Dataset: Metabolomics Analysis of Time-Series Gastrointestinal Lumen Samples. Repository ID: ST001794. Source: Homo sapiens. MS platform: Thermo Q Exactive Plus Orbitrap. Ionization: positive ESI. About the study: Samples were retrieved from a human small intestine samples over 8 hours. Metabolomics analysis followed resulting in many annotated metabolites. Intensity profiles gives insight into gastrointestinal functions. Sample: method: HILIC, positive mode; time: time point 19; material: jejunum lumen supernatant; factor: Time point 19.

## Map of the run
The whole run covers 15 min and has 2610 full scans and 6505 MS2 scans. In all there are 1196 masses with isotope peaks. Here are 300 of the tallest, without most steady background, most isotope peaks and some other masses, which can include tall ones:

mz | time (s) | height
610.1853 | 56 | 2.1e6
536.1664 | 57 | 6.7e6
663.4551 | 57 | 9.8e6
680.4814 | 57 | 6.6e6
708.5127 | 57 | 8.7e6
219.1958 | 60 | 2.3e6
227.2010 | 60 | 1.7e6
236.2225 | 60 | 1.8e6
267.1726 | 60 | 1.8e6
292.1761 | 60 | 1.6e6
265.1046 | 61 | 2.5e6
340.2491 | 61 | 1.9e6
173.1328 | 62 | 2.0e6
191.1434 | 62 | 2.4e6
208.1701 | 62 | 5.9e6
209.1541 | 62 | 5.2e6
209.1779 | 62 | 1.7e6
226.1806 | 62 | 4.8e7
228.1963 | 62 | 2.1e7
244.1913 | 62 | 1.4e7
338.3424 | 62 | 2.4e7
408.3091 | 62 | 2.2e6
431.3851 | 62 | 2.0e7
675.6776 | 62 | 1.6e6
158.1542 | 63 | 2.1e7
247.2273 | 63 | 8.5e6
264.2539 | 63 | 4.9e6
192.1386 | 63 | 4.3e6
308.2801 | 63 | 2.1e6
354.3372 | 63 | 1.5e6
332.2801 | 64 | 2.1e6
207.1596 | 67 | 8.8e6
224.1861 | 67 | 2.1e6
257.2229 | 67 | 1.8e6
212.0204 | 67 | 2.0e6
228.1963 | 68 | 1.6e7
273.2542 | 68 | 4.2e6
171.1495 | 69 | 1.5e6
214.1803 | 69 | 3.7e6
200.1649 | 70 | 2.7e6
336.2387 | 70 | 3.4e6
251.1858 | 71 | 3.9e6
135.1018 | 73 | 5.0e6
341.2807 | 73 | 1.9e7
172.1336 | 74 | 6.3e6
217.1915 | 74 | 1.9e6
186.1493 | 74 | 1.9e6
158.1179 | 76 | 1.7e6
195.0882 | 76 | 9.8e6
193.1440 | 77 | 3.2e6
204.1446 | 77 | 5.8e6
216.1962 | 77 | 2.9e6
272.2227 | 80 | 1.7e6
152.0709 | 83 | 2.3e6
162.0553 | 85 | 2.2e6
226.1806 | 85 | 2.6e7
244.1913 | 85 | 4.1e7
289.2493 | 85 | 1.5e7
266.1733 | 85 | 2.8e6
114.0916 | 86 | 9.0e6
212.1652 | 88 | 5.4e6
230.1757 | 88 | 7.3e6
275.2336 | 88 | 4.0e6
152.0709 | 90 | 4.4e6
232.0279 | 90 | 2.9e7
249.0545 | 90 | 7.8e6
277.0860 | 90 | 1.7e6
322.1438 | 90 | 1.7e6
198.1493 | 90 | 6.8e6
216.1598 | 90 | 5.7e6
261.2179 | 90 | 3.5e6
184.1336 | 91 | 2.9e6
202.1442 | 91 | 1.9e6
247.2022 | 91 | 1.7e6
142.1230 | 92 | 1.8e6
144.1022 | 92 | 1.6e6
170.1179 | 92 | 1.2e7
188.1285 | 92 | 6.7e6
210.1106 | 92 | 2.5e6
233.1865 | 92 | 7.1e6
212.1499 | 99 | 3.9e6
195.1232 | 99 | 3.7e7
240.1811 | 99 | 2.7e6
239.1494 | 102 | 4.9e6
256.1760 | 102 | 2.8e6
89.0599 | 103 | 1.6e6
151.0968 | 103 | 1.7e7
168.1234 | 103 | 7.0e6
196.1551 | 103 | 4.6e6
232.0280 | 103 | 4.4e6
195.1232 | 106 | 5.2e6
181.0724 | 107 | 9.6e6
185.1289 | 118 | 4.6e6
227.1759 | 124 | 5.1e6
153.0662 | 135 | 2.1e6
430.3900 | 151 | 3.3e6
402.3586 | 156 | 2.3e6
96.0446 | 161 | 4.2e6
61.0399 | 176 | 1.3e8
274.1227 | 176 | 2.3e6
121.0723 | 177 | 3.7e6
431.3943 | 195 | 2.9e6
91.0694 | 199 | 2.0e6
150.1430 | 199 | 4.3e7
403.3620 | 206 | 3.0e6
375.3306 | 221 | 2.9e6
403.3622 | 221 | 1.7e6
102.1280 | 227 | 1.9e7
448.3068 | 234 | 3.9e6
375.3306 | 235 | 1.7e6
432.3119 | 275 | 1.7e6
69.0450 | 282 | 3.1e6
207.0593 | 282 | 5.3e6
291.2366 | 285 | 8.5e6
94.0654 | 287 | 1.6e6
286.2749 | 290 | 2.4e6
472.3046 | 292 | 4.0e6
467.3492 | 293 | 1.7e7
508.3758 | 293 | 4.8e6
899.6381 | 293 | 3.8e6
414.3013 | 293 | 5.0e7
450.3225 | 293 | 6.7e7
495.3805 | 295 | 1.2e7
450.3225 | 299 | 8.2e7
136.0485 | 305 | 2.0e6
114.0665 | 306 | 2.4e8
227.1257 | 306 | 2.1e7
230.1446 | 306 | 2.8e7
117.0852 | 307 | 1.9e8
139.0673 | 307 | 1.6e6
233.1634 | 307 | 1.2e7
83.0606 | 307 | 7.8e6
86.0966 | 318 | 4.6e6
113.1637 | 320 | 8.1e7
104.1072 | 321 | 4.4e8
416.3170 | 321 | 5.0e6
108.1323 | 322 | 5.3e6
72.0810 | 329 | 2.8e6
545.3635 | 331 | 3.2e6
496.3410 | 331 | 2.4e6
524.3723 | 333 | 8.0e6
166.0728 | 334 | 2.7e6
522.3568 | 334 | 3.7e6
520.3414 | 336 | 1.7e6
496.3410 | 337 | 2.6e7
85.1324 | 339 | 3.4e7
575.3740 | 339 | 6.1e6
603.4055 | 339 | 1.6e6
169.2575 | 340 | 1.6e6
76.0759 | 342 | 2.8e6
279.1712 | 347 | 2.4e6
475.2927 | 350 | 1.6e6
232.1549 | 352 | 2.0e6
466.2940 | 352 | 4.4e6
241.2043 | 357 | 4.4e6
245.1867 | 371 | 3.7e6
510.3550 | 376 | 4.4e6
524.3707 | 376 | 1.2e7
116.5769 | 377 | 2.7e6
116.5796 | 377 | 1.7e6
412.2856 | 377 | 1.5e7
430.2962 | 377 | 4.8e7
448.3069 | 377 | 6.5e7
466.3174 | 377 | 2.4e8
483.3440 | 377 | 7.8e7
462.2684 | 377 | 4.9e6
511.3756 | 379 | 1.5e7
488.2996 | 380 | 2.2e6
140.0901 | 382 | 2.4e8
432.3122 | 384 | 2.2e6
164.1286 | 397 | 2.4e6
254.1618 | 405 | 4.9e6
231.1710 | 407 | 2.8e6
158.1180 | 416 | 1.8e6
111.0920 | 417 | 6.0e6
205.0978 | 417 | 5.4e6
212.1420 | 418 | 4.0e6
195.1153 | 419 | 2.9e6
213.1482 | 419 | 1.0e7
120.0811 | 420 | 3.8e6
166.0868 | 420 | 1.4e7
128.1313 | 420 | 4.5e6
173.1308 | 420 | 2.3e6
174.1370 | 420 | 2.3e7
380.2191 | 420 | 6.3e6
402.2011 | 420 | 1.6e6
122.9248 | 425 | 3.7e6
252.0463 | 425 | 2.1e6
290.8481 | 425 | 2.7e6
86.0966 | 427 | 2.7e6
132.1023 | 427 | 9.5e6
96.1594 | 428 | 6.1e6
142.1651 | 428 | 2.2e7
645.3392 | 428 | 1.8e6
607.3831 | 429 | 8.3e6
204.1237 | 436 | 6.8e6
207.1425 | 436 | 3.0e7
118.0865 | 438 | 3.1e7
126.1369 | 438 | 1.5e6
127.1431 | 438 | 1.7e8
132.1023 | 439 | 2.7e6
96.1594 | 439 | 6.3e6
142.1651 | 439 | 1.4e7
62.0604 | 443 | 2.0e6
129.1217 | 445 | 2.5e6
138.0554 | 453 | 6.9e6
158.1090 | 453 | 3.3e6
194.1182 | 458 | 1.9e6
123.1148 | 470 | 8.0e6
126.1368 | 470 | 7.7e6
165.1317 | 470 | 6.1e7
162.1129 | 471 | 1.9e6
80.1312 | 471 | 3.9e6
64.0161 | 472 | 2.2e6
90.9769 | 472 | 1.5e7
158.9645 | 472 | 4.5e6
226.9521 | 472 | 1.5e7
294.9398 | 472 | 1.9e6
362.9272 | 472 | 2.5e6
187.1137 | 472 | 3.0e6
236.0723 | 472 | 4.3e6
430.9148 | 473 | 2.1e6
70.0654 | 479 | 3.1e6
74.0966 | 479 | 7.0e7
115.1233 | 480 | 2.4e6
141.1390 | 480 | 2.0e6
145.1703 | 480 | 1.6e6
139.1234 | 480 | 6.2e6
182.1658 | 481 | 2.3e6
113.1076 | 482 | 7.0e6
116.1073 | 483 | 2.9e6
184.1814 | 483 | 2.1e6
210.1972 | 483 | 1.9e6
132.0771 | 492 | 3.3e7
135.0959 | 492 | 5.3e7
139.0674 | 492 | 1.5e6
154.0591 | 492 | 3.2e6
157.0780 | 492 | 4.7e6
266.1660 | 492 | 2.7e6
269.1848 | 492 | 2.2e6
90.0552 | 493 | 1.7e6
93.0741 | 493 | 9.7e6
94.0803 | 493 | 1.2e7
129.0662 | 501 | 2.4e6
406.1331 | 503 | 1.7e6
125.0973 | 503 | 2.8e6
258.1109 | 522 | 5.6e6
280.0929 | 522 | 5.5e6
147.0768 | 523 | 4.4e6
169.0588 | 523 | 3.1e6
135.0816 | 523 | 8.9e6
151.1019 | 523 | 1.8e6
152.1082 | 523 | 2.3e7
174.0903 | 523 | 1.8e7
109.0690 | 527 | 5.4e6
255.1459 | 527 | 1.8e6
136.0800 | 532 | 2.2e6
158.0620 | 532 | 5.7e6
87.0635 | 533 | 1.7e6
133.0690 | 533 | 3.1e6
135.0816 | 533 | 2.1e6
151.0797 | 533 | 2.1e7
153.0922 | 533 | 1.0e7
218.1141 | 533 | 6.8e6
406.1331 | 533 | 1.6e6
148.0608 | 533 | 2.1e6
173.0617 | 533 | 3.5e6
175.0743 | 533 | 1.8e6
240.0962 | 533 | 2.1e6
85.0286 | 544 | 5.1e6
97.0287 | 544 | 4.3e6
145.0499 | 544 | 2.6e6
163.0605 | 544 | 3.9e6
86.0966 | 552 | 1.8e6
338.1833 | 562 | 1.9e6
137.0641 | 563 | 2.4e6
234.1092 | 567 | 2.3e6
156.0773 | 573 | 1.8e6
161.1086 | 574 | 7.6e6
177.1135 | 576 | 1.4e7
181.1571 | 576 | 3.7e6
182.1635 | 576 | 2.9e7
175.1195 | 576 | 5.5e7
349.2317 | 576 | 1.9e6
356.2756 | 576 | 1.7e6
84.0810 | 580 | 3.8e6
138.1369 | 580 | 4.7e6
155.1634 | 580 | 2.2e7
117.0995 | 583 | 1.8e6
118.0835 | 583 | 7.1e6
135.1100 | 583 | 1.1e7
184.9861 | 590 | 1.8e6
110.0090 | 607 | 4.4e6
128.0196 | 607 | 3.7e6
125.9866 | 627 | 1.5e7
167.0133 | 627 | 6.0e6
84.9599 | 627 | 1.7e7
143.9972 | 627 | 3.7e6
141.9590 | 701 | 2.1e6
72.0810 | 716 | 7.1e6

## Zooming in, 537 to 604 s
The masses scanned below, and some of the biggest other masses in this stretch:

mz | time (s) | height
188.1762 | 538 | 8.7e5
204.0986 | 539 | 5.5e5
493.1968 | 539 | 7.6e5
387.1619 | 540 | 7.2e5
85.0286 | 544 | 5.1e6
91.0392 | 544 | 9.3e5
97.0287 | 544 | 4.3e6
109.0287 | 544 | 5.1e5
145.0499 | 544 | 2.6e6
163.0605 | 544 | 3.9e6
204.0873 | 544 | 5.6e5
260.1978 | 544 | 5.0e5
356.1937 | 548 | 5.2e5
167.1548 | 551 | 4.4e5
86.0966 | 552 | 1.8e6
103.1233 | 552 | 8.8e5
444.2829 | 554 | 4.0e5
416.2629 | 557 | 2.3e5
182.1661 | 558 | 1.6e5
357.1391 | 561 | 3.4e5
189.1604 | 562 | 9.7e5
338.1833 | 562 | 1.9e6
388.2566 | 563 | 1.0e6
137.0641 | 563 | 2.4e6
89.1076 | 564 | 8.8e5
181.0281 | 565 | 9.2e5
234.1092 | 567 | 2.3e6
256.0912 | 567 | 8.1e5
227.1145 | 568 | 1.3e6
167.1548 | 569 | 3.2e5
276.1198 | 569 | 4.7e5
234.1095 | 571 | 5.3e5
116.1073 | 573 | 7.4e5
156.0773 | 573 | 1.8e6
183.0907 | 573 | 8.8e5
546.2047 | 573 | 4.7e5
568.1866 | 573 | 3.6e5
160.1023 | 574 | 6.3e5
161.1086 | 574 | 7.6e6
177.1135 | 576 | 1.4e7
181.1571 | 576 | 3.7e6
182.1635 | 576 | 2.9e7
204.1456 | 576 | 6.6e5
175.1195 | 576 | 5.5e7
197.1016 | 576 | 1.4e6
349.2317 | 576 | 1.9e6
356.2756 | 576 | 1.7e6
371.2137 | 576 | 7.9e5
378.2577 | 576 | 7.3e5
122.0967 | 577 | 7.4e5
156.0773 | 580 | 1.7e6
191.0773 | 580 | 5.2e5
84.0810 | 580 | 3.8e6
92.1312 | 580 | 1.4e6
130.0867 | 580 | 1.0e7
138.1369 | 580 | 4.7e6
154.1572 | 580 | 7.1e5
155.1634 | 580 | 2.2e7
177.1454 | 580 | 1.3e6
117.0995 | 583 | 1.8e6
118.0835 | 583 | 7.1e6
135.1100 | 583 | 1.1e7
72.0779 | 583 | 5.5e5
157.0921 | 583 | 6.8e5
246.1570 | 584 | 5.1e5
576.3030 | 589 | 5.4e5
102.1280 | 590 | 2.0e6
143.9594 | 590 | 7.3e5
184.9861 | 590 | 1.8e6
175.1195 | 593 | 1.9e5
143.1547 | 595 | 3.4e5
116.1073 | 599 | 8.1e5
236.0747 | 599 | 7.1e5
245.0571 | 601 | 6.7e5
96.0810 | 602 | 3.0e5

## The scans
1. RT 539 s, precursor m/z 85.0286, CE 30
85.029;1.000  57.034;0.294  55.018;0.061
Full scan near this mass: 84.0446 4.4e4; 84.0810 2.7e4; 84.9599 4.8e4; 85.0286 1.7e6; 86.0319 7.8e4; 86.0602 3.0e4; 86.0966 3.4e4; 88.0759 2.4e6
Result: Composition C4H5O2+; not identified further. (p = 0.99).
Peaks:
- m/z 85.029 C4H5O2+ precursor
- m/z 57.034 C3H5O+ (loss of CO)
- m/z 55.018 C3H3O+ (loss of CH2O)

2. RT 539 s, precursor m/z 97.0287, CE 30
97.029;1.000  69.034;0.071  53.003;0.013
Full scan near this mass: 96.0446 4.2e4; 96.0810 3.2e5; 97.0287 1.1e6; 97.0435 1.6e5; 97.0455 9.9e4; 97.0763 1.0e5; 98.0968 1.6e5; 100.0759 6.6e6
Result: Composition C5H5O2+; not identified further. (p = 0.99).
Peaks:
- m/z 97.029 C5H5O2+ precursor
- m/z 69.034 C4H5O+ (loss of CO)
- m/z 53.003 C3HO+ (loss of C2H4O)

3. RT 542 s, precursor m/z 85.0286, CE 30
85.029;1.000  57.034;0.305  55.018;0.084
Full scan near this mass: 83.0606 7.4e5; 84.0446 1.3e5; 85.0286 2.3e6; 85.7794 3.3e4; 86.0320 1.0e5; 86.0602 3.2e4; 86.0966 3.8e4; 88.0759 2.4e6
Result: Composition C4H5O2+; not identified further. (p = 0.99).
Peaks:
- m/z 85.029 C4H5O2+ precursor
- m/z 57.034 C3H5O+ (loss of CO)
- m/z 55.018 C3H3O+ (loss of CH2O)

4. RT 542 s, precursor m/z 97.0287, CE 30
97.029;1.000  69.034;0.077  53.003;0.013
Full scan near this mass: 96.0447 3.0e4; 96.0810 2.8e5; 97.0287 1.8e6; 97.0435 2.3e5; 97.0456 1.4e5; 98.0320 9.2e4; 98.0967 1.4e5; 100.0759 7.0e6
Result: Composition C5H5O2+; not identified further. (p = 0.99).
Peaks:
- m/z 97.029 C5H5O2+ precursor
- m/z 69.034 C4H5O+ (loss of CO)
- m/z 53.003 C3HO+ (loss of C2H4O)

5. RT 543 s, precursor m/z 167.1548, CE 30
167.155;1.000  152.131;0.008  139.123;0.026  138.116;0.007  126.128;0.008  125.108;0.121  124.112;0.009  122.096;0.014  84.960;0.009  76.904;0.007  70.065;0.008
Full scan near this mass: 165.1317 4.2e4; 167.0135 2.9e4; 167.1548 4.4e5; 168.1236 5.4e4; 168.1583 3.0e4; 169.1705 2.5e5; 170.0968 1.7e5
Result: Composition C10H19N2+; not identified further. (p = 0.99).
Peaks:
- m/z 167.155 C10H19N2+ precursor
- m/z 139.123 C8H15N2+ (loss of C2H4)
- m/z 126.128 C8H16N+ (loss of C2H3N)
- m/z 125.108 C7H13N2+ (loss of C3H6)
- m/z 124.112 C8H14N+ (loss of C2H5N)
- m/z 122.096 C8H12N+ (loss of C2H7N)
- m/z 70.065 C4H8N+ (loss of C6H11N)

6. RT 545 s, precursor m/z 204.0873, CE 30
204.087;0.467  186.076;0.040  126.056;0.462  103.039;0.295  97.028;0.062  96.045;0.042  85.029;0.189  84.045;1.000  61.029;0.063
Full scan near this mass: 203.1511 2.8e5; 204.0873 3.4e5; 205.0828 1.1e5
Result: Composition C8H14NO5+; not identified further. (p = 0.99). Class: Organooxygen compounds.
Peaks:
- m/z 204.087 C8H14NO5+ precursor
- m/z 186.076 C8H12NO4+ (loss of H2O)
- m/z 126.056 C6H8NO2+ (loss of C2H6O3)
- m/z 103.039 C4H7O3+
- m/z 97.028 C5H5O2+
- m/z 96.045 C5H6NO+
- m/z 85.029 C4H5O2+
- m/z 84.045 C4H6NO+
- m/z 61.029 C2H5O2+

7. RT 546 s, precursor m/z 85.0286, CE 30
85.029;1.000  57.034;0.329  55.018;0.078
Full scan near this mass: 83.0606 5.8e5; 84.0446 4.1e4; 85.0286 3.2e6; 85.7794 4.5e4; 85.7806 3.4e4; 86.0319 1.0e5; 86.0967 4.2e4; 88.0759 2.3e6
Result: Composition C4H5O2+; not identified further. (p = 0.99).
Peaks:
- m/z 85.029 C4H5O2+ precursor
- m/z 57.034 C3H5O+ (loss of CO)
- m/z 55.018 C3H3O+ (loss of CH2O)

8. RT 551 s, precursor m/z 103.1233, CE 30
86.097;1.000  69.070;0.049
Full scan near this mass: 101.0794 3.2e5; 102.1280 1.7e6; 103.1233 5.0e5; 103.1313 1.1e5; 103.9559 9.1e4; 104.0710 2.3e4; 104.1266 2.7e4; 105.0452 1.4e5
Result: Cadaverine, NCCCCCN; C5H14N2, [M+H]+. No standard was run. (p = 0.91). Class: Organonitrogen compounds.
Peaks:
- m/z 86.097 C5H12N+ (loss of NH3)
Structure candidates for C5H14N2 [M+H]+, most likely first:
- Cadaverine, NCCCCCN 0.91
- something else 0.09

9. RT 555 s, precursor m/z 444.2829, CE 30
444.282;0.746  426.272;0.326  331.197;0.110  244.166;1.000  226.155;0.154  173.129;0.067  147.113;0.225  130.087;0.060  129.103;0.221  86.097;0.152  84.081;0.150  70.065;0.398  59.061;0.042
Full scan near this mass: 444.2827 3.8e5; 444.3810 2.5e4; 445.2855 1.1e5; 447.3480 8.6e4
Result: Likely formula C20H37N5O6 ([M+H]+, ion C20H38N5O6+). (p = 0.99). Class: Polypeptides.
Peaks:
- m/z 444.282 C20H38N5O6+ precursor
- m/z 426.272 C20H36N5O5+ (loss of H2O)
- m/z 244.166 C11H22N3O3+
- m/z 226.155 C11H20N3O2+
- m/z 173.129 C8H17N2O2+
- m/z 147.113 C6H15N2O2+
- m/z 130.087 C6H12NO2+
- m/z 129.103 C6H13N2O+
- m/z 86.097 C5H12N+
- m/z 84.081 C5H10N+
- m/z 70.065 C4H8N+
- m/z 59.061 C2H7N2+

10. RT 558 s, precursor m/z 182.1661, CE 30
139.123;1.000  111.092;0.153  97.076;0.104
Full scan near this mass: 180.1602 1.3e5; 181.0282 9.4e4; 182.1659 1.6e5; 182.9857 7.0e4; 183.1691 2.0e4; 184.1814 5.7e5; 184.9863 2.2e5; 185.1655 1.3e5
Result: Likely formula C10H19N3 ([M+H]+, ion C10H20N3+). (p = 0.81).
Peaks:
- m/z 139.123 C8H15N2+ (loss of C2H5N)
- m/z 111.092 C6H11N2+ (loss of C4H9N)
- m/z 97.076 C5H9N2+ (loss of C5H11N)

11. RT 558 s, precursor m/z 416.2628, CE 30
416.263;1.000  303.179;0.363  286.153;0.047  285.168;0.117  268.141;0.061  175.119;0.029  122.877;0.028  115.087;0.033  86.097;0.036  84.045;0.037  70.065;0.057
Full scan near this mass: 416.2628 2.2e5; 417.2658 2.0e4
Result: Likely formula C17H33N7O5 ([M+H]+, ion C17H34N7O5+). (p = 0.72).
Peaks:
- m/z 416.263 C17H34N7O5+ precursor
- m/z 303.179 C11H23N6O4+
- m/z 286.153 C13H22N2O5+•
- m/z 285.168 C11H21N6O3+
- m/z 268.141 C11H18N5O3+
- m/z 175.119 C6H15N4O2+
- m/z 115.087 C5H11N2O+
- m/z 86.097 C5H12N+
- m/z 84.045 C4H6NO+
- m/z 70.065 C4H8N+
Structure candidates for C17H33N7O5 [M+H]+, most likely first:
- Ile-Arg-Gln, CCC(C)C(N)C(=O)NC(CCCN=C(N)N)C(=O)NC(CCC(N)=O)C(=O)O 0.22
- Ile-Gln-Arg, CCC(C)C(N)C(=O)NC(CCC(N)=O)C(=O)NC(CCCN=C(N)N)C(=O)O 0.15
- Leu-Gln-Arg, CC(C)CC(N)C(=O)NC(CCC(N)=O)C(=O)NC(CCCN=C(N)N)C(=O)O 0.04
- something else 0.59

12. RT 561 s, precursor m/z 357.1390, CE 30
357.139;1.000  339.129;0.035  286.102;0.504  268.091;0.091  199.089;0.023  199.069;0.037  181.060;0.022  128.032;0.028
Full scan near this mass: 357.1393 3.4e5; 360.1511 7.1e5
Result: Likely formula C12H22N4O7 ([M+Na]+, ion C12H22N4NaO7+). This ion alone may not settle the call. (p = 0.90).
Peaks:
- m/z 357.139 C12H22N4NaO7+ precursor
- m/z 339.129 C12H20N4NaO6+ (loss of H2O)
- m/z 286.102 C9H17N3NaO6+ (loss of C3H5NO)
- m/z 268.091 C9H15N3NaO5+ (loss of C3H7NO2)
- m/z 199.069 C6H12N2NaO4+
- m/z 128.032 C3H7NNaO3+

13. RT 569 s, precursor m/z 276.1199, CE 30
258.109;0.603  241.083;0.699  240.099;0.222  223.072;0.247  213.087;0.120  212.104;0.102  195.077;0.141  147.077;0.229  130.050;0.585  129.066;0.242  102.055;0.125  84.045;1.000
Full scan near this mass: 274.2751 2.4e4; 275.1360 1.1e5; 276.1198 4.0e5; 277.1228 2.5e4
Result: Composition C10H18N3O6+; not identified further. (p = 1.00). Class: Carboxylic acids and derivatives.
Peaks:
- m/z 258.109 C10H16N3O5+ (loss of H2O)
- m/z 241.083 C10H13N2O5+ (loss of H2O + NH3)
- m/z 240.099 C10H14N3O4+ (loss of 2 H2O)
- m/z 223.072 C10H11N2O4+ (loss of 2 H2O + NH3)
- m/z 213.087 C9H13N2O4+ (loss of CH5NO2)
- m/z 212.104 C9H14N3O3+ (loss of CH2O2 + H2O)
- m/z 195.077 C9H11N2O3+
- m/z 147.077 C5H11N2O3+
- m/z 130.050 C5H8NO3+
- m/z 129.066 C5H9N2O2+
- m/z 102.055 C4H8NO2+
- m/z 84.045 C4H6NO+

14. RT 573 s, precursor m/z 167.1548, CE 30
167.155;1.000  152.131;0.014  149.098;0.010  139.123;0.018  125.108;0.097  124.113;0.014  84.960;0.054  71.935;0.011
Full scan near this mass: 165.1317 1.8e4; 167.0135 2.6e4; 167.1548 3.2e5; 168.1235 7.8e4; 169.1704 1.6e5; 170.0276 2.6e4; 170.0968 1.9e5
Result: Composition C10H19N2+; not identified further. (p = 0.99).
Peaks:
- m/z 167.155 C10H19N2+ precursor
- m/z 139.123 C8H15N2+ (loss of C2H4)
- m/z 125.108 C7H13N2+ (loss of C3H6)
- m/z 124.113 C8H14N+ (loss of C2H5N)

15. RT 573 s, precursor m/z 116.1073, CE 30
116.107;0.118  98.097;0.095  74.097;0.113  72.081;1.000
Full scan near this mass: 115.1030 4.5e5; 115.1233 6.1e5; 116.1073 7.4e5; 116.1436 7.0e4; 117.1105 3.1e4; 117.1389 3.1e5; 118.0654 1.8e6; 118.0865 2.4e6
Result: Composition C6H14NO+; not identified further. (p = 1.00).
Peaks:
- m/z 116.107 C6H14NO+ precursor
- m/z 98.097 C6H12N+ (loss of H2O)
- m/z 74.097 C4H12N+ (loss of C2H2O)
- m/z 72.081 C4H10N+ (loss of C2H4O)

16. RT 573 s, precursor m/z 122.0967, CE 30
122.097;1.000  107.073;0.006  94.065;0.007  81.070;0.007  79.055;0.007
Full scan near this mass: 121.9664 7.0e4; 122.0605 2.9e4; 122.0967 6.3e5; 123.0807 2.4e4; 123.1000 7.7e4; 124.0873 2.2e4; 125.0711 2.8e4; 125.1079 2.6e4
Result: Composition C8H12N+; not identified further. (p = 1.00). Class: Pyridines and derivatives.
Peaks:
- m/z 122.097 C8H12N+ precursor
- m/z 107.073 C7H9N+•
- m/z 94.065 C6H8N+ (loss of C2H4)
- m/z 81.070 C6H9+ (loss of C2H3N)
- m/z 79.055 C6H7+ (loss of C2H5N)

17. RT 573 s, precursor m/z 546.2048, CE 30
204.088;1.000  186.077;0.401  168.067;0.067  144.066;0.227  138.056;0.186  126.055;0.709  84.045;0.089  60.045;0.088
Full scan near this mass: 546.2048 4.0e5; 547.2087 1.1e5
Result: Composition C20H36NO16+; not identified further. (p = 1.00). Class: Organooxygen compounds.
Peaks:
- m/z 204.088 C8H14NO5+
- m/z 186.077 C8H12NO4+
- m/z 168.067 C8H10NO3+
- m/z 144.066 C6H10NO3+
- m/z 138.056 C7H8NO2+
- m/z 126.055 C6H8NO2+
- m/z 84.045 C4H6NO+
- m/z 60.045 C2H6NO+

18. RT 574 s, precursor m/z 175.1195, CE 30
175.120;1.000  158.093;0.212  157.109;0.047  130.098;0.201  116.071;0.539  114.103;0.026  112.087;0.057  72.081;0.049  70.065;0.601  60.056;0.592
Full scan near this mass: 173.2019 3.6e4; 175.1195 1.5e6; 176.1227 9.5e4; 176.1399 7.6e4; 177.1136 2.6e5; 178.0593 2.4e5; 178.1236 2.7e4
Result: [M+H]+ of Arginine (C6H14N4O2); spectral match. N=C(N)NCCCC(N)C(=O)O. Belongs to Carboxylic acids and derivatives.
Peaks:
- m/z 175.120 C6H15N4O2+ precursor
- m/z 158.093 C6H12N3O2+ (loss of NH3)
- m/z 157.109 C6H13N4O+ (loss of H2O)
- m/z 130.098 C5H12N3O+ (loss of CH3NO)
- m/z 116.071 C5H10NO2+ (loss of CH5N3)
- m/z 114.103 C5H12N3+ (loss of CH3NO2)
- m/z 112.087 C5H10N3+ (loss of CH5NO2)
- m/z 72.081 C4H10N+
- m/z 70.065 C4H8N+

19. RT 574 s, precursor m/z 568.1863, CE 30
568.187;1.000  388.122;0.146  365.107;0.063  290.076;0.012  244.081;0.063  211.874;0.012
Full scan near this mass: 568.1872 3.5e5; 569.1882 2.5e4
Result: [M+Na]+ of C20H35NO16; probably Glycan Lacto-N-triaose, CC(=O)NC1C(OC2C(O)C(CO)OC(OC3C(CO)OC(O)C(O)C3O)C2O)OC(CO)C(O)C1O or a near isomer. (p = 0.81). Class: Organooxygen compounds.
Peaks:
- m/z 568.187 C20H35NNaO16+ precursor
- m/z 388.122 C14H23NNaO10+
- m/z 365.107 C12H22NaO11+
- m/z 244.081 C10H14NO6+
Structure candidates for C20H35NO16 [M+Na]+, most likely first:
- Glycan Lacto-N-triaose, CC(=O)NC1C(OC2C(O)C(CO)OC(OC3C(CO)OC(O)C(O)C3O)C2O)OC(CO)C(O)C1O 0.35
- beta-GlcpNAc-(1->4)-Galp-(1->4)-Glcp, CC(=O)NC1C(OC2C(CO)OC(OC3C(CO)OC(O)C(O)C3O)C(O)C2O)OC(CO)C(O)C1O 0.13
- alpha-Manp-(1->6)-Manp-(1->4)-GlcpNAc, CC(=O)NC1C(O)OC(CO)C(OC2OC(COC3OC(CO)C(O)C(O)C3O)C(O)C(O)C2O)C1O 0.05
- CC(=O)NC1C(OC2C(O)C(CO)OC(OC3C(O)OC(CO)C(O)C3O)C2O)OC(CO)C(O)C1O 0.04
- CC(=O)NC1C(O)OC(CO)C(O)C1OC1OC(COC2OC(CO)C(O)C(O)C2O)C(O)C(O)C1O (in silico) 0.03
- something else 0.40

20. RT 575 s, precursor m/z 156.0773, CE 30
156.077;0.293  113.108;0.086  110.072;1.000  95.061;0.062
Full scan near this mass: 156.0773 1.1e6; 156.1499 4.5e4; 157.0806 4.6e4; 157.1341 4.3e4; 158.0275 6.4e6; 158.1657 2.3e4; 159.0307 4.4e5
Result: histidine, NC(Cc1c[nH]cn1)C(=O)O; C6H9N3O2, [M+H]+. No standard was run. (p = 0.92). Class: Carboxylic acids and derivatives.
Peaks:
- m/z 156.077 C6H10N3O2+ precursor
- m/z 110.072 C5H8N3+ histidine immonium
- m/z 95.061 C5H7N2+ (loss of CH3NO2)
Structure candidates for C6H9N3O2 [M+H]+, most likely first:
- histidine, NC(Cc1c[nH]cn1)C(=O)O 0.92
- something else 0.08

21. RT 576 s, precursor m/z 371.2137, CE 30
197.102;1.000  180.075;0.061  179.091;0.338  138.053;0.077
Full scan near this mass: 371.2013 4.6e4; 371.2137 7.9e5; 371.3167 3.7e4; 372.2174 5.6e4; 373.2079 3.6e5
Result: Appears at about the same time as scan 18, and together they fit one molecule, C6H14N4O2, as [M+H]+ there and [2M+Na]+ here. So this ion is probably C12H28N8NaO4+.
Peaks:
- m/z 197.102 C6H14N4NaO2+
- m/z 180.075 C6H11N3NaO2+
- m/z 179.091 C6H12N4NaO+

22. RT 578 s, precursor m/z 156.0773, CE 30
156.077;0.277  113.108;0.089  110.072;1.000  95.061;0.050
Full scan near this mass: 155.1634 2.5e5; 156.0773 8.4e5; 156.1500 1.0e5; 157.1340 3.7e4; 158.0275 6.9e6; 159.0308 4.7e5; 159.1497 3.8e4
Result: histidine, NC(Cc1c[nH]cn1)C(=O)O; C6H9N3O2, [M+H]+. No standard was run. (p = 0.92). Class: Carboxylic acids and derivatives.
Peaks:
- m/z 156.077 C6H10N3O2+ precursor
- m/z 110.072 C5H8N3+ histidine immonium
- m/z 95.061 C5H7N2+ (loss of CH3NO2)
Structure candidates for C6H9N3O2 [M+H]+, most likely first:
- histidine, NC(Cc1c[nH]cn1)C(=O)O 0.92
- something else 0.08

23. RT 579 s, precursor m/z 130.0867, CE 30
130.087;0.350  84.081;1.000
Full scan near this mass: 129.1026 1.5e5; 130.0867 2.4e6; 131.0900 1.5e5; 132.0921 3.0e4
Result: Likely formula C6H11NO2 ([M+H]+, ion C6H12NO2+). (p = 0.97). Class: Carboxylic acids and derivatives.
Peaks:
- m/z 130.087 C6H12NO2+ precursor
- m/z 84.081 C5H10N+ (loss of CH2O2)

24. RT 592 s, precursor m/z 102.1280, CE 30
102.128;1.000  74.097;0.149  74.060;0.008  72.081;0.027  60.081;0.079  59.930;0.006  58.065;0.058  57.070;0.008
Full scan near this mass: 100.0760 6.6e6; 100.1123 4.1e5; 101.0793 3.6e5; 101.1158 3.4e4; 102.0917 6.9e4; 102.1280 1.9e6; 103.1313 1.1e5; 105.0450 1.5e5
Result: Composition C6H16N+; not identified further. (p = 1.00).
Peaks:
- m/z 102.128 C6H16N+ precursor
- m/z 74.097 C4H12N+ (loss of C2H4)
- m/z 72.081 C4H10N+ (loss of C2H6)
- m/z 60.081 C3H10N+ (loss of C3H6)
- m/z 58.065 C3H8N+ (loss of C3H8)
- m/z 57.070 C4H9+ (loss of C2H7N)

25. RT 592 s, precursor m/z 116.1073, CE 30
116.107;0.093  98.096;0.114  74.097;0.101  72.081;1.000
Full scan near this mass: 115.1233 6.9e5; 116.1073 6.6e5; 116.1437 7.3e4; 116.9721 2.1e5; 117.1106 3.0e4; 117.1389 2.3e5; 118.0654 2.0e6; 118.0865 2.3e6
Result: Composition C6H14NO+; not identified further. (p = 1.00).
Peaks:
- m/z 116.107 C6H14NO+ precursor
- m/z 98.096 C6H12N+ (loss of H2O)
- m/z 74.097 C4H12N+ (loss of C2H2O)
- m/z 72.081 C4H10N+ (loss of C2H4O)

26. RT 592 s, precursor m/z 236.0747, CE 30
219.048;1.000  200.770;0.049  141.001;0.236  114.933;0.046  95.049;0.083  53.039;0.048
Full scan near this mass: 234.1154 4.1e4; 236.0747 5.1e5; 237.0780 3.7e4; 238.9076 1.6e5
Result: Diphenylsulfone, O=S(=O)(c1ccccc1)c1ccccc1; C12H10O2S, [M+NH4]+. No standard was run. (p = 0.95). Class: Benzene and substituted derivatives.
Peaks:
- m/z 219.048 C12H11O2S+ (loss of NH3)
- m/z 141.001 C6H5O2S+ (loss of C6H9N)
- m/z 95.049 C6H7O+
- m/z 53.039 C4H5+
Structure candidates for C12H10O2S [M+NH4]+, most likely first:
- Diphenylsulfone, O=S(=O)(c1ccccc1)c1ccccc1 0.95
- something else 0.05

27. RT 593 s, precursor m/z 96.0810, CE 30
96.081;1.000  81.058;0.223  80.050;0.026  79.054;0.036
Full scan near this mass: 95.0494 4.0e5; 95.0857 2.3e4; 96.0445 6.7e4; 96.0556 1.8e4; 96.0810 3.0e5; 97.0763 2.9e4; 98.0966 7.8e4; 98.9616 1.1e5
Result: Likely formula C6H9N ([M+H]+, ion C6H10N+). (p = 0.94).
Peaks:
- m/z 96.081 C6H10N+ precursor
- m/z 80.050 C5H6N+ (loss of CH4)
- m/z 79.054 C6H7+ (loss of NH3)
Structure candidates for C6H9N [M+H]+, most likely first:
- 2,5-Dimethyl-1H-pyrrole, Cc1ccc(C)[nH]1 0.47
- 2,4-dimethyl-1H-pyrrole, Cc1c[nH]c(C)c1 0.06
- 2,3-dimethyl-1H-pyrrole, Cc1cc[nH]c1C 0.05
- 3,4-dimethyl-1H-pyrrole, Cc1c[nH]cc1C 0.03
- something else 0.39

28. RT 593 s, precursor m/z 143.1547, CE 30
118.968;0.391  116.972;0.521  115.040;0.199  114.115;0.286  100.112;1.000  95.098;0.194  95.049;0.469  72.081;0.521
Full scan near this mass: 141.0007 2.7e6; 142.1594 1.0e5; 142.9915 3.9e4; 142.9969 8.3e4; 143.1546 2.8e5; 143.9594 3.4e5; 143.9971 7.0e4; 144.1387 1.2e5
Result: Composition C8H19N2+; not identified further. (p = 0.98).
Peaks:
- m/z 100.112 C6H14N+ (loss of C2H5N)
- m/z 72.081 C4H10N+ (loss of C4H9N)

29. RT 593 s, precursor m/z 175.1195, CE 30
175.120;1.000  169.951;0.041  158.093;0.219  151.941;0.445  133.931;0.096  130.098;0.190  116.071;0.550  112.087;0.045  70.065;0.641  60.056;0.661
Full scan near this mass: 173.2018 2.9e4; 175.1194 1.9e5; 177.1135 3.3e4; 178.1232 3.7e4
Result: Neutral formula C6H14N4O2 ([M+H]+); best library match Arginine, SMILES N=C(N)NCCCC(N)C(=O)O. Belongs to Carboxylic acids and derivatives.
Peaks:
- m/z 175.120 C6H15N4O2+ precursor
- m/z 158.093 C6H12N3O2+ (loss of NH3)
- m/z 130.098 C5H12N3O+ (loss of CH3NO)
- m/z 116.071 C5H10NO2+ (loss of CH5N3)
- m/z 70.065 C4H8N+

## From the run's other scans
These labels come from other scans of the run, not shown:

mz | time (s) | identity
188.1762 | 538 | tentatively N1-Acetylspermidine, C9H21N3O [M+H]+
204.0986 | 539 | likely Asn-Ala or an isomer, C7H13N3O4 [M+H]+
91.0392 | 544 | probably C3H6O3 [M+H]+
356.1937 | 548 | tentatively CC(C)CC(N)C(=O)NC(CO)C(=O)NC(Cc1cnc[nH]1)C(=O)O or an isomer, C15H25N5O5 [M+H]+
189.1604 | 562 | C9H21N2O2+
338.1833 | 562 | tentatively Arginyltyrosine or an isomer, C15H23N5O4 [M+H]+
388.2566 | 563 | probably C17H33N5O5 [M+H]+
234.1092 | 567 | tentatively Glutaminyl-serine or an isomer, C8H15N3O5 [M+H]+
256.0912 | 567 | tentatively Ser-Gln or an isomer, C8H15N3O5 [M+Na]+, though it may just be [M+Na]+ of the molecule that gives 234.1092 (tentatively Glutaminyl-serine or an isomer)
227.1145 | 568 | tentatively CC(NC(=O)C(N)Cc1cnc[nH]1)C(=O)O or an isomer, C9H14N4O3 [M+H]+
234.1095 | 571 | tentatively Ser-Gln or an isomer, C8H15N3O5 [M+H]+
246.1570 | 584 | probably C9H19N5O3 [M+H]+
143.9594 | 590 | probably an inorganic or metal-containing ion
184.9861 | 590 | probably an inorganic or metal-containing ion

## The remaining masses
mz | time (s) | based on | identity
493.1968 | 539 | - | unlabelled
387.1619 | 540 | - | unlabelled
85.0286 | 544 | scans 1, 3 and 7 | C4H5O2+
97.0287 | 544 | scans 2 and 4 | C5H5O2+
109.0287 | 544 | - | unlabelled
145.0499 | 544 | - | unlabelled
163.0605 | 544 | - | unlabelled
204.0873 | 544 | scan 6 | C8H14NO5+
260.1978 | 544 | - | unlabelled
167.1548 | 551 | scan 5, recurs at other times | C10H19N2+ (perhaps background, or a peak's tail)
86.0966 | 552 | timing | probably [M+H-NH3]+ of the molecule that gives 103.1233 (Cadaverine)
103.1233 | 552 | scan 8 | Cadaverine, C5H14N2 [M+H]+
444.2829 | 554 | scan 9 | probably C20H37N5O6 [M+H]+
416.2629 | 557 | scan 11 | probably C17H33N7O5 [M+H]+
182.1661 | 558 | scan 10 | probably C10H19N3 [M+H]+
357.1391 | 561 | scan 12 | probably C12H22N4O7 [M+Na]+
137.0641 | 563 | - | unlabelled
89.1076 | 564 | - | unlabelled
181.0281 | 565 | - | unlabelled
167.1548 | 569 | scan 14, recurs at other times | C10H19N2+ (perhaps background, or a peak's tail)
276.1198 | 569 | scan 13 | C10H18N3O6+
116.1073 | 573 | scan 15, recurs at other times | C6H14NO+ (perhaps background, or a peak's tail)
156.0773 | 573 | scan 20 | histidine, C6H9N3O2 [M+H]+
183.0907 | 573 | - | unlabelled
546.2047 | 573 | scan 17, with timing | probably [M+H]+ of the molecule that gives 568.1866 (likely Glycan Lacto-N-triaose or an isomer)
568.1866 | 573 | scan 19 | likely Glycan Lacto-N-triaose or an isomer, C20H35NO16 [M+Na]+
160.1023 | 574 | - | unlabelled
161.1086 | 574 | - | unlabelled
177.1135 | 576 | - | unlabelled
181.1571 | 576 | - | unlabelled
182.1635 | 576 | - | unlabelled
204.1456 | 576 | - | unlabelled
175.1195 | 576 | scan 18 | putatively Arginine, C6H14N4O2 [M+H]+
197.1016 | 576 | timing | probably [M+Na]+ of the molecule that gives 175.1195 (putatively Arginine)
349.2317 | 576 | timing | probably [2M+H]+ of the molecule that gives 175.1195 (putatively Arginine)
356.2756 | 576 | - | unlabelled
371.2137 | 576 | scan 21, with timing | probably [2M+Na]+ of the molecule that gives 175.1195 (putatively Arginine)
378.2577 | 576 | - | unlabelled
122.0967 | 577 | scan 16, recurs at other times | C8H12N+ (perhaps background, or a peak's tail)
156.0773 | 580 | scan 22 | histidine, C6H9N3O2 [M+H]+
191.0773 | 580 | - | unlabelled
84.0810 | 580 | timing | probably an in-source fragment of the molecule that gives 130.0867 (C6H11NO2)
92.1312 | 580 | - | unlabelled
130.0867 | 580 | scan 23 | probably C6H11NO2 [M+H]+
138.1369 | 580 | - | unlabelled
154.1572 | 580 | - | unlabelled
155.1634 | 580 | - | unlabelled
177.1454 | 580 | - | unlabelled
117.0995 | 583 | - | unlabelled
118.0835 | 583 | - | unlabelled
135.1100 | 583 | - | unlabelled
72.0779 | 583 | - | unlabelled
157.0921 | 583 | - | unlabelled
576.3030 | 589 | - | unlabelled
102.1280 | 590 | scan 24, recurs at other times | C6H16N+ (perhaps background, or a peak's tail)
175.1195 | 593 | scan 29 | putatively Arginine, C6H14N4O2 [M+H]+
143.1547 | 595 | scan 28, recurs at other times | C8H19N2+ (perhaps background, or a peak's tail)
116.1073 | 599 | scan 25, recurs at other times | C6H14NO+ (perhaps background, or a peak's tail)
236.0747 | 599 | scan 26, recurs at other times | Diphenylsulfone, C12H10O2S [M+NH4]+, usually a lab contaminant (perhaps background, or a peak's tail)
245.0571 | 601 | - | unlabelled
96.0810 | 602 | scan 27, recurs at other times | probably C6H9N [M+H]+ (perhaps background, or a peak's tail)

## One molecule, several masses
- At 552 s, 2 masses probably come from one molecule, Cadaverine (C5H14N2): 103.1233 [M+H]+ and 86.0966 [M+H-NH3]+.
- At 573 s, 2 masses probably come from one molecule, likely Glycan Lacto-N-triaose or an isomer (C20H35NO16): 568.1866 [M+Na]+ and 546.2047 [M+H]+.
- At 576 s, 4 masses probably come from one molecule, putatively Arginine (C6H14N4O2): 175.1195 [M+H]+, 197.1016 [M+Na]+, 349.2317 [2M+H]+ and 371.2137 [2M+Na]+.
- At 580 s, 2 masses probably come from one molecule, C6H11NO2: 130.0867 [M+H]+ and 84.0810 fragment.